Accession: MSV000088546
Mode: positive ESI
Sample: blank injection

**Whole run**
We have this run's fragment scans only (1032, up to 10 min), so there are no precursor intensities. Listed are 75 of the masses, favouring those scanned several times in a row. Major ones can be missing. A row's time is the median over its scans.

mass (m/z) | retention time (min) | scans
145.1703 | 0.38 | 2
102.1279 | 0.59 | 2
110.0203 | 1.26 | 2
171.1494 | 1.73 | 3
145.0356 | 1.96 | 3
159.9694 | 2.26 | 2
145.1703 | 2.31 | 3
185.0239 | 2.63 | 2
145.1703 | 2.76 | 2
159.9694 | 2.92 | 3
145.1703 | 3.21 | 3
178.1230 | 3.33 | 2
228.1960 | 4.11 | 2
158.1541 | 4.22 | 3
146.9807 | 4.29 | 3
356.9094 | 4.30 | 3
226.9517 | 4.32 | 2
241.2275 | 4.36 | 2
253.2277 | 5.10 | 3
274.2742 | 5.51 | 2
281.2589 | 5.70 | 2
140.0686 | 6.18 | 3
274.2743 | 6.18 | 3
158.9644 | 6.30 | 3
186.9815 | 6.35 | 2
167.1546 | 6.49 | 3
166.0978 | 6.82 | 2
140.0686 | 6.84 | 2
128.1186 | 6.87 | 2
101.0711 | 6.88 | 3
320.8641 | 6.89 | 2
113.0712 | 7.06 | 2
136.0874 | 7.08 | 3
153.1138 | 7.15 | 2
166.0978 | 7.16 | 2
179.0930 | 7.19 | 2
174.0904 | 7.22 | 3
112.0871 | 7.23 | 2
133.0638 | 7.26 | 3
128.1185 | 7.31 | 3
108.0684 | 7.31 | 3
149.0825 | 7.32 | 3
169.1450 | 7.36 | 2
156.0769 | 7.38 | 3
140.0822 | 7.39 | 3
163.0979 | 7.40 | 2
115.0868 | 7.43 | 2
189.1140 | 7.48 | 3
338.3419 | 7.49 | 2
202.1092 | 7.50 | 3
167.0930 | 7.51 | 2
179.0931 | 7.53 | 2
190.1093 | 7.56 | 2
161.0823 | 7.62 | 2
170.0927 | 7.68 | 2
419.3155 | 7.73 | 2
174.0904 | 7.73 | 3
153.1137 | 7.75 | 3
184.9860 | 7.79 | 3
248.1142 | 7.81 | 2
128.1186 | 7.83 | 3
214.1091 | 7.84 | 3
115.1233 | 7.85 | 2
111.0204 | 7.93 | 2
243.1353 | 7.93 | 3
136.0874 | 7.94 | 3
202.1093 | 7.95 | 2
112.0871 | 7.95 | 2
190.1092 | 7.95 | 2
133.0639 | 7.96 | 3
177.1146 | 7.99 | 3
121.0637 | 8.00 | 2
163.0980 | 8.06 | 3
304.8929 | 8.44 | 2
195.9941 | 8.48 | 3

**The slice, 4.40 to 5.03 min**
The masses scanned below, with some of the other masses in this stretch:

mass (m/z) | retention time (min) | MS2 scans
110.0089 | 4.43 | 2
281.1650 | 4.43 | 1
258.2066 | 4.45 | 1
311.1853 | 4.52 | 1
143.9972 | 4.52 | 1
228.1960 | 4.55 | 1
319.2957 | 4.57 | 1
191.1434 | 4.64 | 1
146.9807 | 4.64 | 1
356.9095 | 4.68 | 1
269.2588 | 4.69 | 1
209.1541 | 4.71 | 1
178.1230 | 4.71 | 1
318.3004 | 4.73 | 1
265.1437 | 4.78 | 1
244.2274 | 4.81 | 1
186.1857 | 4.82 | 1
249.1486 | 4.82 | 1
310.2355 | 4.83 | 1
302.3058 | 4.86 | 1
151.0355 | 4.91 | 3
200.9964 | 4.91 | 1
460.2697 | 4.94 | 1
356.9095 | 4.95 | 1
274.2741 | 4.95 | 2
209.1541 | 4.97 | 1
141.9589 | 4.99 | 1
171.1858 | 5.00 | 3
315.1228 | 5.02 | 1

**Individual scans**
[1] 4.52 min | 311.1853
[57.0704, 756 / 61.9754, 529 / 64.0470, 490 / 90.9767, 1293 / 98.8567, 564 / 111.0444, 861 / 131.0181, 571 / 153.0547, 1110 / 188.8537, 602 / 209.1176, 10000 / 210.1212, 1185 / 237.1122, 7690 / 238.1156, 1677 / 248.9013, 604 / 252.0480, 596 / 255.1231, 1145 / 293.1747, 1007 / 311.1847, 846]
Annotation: Ion C17H27O5+, likely [M+H]+ of C17H26O5; structure open.
Peaks: 311.1847 precursor; 293.1747 C17H25O4+; 255.1231 C13H19O5+; 237.1122 C13H17O4+; 209.1176 C12H17O3+; 153.0547 C8H9O3+; 111.0444 C6H7O2+; 57.0704 C4H9+

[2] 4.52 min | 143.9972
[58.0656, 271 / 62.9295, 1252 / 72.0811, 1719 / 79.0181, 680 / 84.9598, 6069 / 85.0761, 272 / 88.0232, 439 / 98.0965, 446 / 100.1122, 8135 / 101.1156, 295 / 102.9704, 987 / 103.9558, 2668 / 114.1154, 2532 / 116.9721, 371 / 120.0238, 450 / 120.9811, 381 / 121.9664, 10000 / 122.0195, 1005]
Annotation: Low-mass fragments fit 79.0181 C5H3O+.

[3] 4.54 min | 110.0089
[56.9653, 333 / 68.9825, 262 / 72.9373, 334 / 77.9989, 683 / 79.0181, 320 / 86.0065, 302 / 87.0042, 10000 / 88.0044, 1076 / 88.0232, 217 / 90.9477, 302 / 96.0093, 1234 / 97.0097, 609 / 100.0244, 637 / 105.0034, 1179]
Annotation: Probably not a sample metabolite as such: magnesium adduct ion, MgC3H4NO2+.

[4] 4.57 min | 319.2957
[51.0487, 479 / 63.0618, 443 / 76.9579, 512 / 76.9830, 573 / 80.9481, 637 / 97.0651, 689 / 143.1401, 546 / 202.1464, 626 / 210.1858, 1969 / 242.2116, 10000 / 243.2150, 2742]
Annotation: Low-mass fragments fit 97.0651 C6H9O+. Candidate ion formulas, none certain: C17H39N2O3+, score 0.09.

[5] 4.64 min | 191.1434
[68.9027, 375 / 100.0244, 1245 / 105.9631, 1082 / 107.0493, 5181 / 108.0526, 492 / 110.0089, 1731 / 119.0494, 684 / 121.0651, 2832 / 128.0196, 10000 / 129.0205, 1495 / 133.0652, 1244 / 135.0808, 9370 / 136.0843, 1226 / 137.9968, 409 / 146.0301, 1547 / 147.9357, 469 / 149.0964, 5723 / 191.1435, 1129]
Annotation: The ion is C13H19O+. This scan alone may not settle the call.
Peaks: 191.1435 precursor; 149.0964 C10H13O+; 135.0808 C9H11O+; 133.0652 C9H9O+; 121.0651 C8H9O+; 119.0494 C8H7O+; 107.0493 C7H7O+

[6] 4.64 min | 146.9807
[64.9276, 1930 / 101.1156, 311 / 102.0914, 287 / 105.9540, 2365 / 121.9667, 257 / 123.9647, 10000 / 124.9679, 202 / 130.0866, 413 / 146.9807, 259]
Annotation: Reads as inorganic or metal-containing ion.

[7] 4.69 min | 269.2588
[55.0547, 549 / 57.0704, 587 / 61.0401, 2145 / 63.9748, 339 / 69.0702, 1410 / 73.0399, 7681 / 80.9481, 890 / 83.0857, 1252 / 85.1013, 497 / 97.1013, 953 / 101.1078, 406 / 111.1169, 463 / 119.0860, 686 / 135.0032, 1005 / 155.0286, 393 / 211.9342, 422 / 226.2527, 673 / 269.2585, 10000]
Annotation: Ion C16H33N2O+, likely [M+H]+ of C16H32N2O; structure open.
Peaks: 269.2585 precursor; 226.2527 C15H32N+; 119.0860 C9H11+; 111.1169 C8H15+; 101.1078 C5H13N2+; 97.1013 C7H13+; 85.1013 C6H13+; 83.0857 C6H11+; 73.0399 C2H5N2O+; 69.0702 C5H9+; 57.0704 C4H9+; 55.0547 C4H7+

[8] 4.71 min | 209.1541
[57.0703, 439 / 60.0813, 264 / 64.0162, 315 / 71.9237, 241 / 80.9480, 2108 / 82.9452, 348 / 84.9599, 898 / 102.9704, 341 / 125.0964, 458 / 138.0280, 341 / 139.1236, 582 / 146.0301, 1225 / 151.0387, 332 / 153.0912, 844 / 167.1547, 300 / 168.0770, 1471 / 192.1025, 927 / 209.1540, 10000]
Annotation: The ion is C13H21O2+. This scan alone may not settle the call.

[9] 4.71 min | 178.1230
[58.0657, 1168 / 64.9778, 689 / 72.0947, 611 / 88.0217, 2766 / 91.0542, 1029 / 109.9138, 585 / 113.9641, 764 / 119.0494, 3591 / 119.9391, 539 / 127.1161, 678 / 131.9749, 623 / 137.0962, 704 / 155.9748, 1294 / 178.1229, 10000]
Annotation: The ion is C11H16NO+. This scan alone may not settle the call.

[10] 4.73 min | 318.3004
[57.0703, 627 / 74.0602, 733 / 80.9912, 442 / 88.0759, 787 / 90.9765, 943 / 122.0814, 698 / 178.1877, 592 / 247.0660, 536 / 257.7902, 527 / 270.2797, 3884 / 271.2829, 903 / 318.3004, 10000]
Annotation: Ion C18H40NO3+, likely [M+H]+ of C18H39NO3; structure open.
Peaks: 318.3004 precursor; 270.2797 C17H36NO+; 122.0814 C4H12NO3+; 88.0759 C4H10NO+; 74.0602 C3H8NO+; 57.0703 C4H9+

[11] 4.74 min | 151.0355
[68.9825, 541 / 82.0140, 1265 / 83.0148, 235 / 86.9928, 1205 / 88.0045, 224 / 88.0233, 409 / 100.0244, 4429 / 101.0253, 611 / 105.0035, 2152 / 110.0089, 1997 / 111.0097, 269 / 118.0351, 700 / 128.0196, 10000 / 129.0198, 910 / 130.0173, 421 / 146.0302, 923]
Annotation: Probably not a sample metabolite as such: magnesium adduct ion, MgC5H7N2O2+.

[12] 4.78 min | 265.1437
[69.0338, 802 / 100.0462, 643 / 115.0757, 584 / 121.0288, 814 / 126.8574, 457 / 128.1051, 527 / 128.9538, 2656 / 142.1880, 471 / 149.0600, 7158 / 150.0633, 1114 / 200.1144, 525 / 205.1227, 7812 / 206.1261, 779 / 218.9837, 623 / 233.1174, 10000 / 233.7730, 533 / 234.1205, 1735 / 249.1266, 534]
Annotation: Ion C15H21O4+, likely [M+H]+ of C15H20O4; structure open. This scan alone may not settle the call.
Chance of each structure for C15H20O4 [M+H]+: 0.07 methyl 6-(4-ethoxyphenyl)-6-oxohexanoate, CCOc1ccc(C(=O)CCCCC(=O)OC)cc1; 0.03 CCOc1ccc(C(=O)CC(C)CC(=O)OC)cc1 (in silico); 0.90 other
Peaks: 233.1174 C14H17O3+; 205.1227 C13H17O2+; 149.0600 C9H9O2+; 121.0288 C7H5O2+; 115.0757 C6H11O2+; 69.0338 C4H5O+

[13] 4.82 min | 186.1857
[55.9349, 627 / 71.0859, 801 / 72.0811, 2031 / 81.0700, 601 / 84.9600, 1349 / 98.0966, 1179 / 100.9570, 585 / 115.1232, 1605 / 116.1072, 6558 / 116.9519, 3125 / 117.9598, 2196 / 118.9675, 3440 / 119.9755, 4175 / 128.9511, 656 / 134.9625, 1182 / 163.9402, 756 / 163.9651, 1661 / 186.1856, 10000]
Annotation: Ion C11H24NO+, likely [M+H]+ of C11H23NO; structure open.

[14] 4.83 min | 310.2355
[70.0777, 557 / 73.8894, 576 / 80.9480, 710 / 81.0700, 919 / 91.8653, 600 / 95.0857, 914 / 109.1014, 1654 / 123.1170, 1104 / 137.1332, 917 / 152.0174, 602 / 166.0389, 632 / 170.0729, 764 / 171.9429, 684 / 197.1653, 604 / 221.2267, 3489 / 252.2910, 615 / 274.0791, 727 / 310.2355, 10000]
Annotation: Likely Lauryl diethanolamide, CCCCCCCCCCCC(=O)N(CCO)CCO or a close isomer (C16H33NO3, [M+Na]+). Likely class: Fatty Acyls. Another ion of the same compound would help confirm this.
Peaks: 310.2355 precursor; 221.2267 C16H29+; 137.1332 C10H17+; 123.1170 C9H15+; 109.1014 C8H13+; 95.0857 C7H11+; 81.0700 C6H9+

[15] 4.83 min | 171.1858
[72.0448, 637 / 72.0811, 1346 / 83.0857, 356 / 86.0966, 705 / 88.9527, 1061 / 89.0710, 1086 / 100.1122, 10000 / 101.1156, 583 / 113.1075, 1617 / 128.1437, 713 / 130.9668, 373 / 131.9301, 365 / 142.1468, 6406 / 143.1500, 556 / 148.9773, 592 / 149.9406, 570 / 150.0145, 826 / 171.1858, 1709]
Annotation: Ion C10H23N2+, likely [M+H]+ of C10H22N2; structure open.
Chance of each structure for C10H22N2 [M+H]+: 0.17 N,N,N',N'-tetraethylethene-1,2-diamine, CCN(C=CN(CC)CC)CC; 0.83 other
Peaks: 171.1858 precursor; 128.1437 C8H18N+; 113.1075 C6H13N2+; 100.1122 C6H14N+; 86.0966 C5H12N+; 72.0811 C4H10N+

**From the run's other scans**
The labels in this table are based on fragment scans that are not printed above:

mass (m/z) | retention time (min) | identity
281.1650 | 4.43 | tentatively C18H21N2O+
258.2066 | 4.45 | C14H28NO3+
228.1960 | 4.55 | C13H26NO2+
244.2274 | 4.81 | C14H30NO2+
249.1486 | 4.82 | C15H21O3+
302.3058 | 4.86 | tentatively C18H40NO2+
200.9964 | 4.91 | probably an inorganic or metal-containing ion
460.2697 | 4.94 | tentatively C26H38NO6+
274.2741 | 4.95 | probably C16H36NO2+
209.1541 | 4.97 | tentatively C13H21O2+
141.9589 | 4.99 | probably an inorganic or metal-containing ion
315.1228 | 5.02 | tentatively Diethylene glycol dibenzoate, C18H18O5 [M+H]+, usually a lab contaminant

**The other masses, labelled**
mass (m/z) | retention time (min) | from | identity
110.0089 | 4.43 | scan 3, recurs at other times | probably a magnesium adduct ion (perhaps background, or a peak's tail)
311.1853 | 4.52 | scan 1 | probably C17H26O5 [M+H]+
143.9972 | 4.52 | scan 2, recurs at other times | unlabelled (perhaps background, or a peak's tail)
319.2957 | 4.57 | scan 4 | unlabelled
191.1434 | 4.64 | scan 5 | probably C13H19O+
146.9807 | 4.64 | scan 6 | probably an inorganic or metal-containing ion
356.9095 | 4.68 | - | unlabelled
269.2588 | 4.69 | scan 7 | probably C16H32N2O [M+H]+
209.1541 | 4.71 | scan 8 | probably C13H21O2+
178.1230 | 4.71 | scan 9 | probably C11H16NO+
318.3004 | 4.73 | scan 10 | probably C18H39NO3 [M+H]+
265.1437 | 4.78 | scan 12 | probably C15H20O4 [M+H]+
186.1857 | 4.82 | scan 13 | probably C11H23NO [M+H]+
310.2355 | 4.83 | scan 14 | likely Lauryl diethanolamide or an isomer, C16H33NO3 [M+Na]+, usually a lab contaminant
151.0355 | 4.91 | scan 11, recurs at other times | probably a magnesium adduct ion (perhaps background, or a peak's tail)
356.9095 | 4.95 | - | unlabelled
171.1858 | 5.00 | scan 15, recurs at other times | probably C10H22N2 [M+H]+ (perhaps background, or a peak's tail)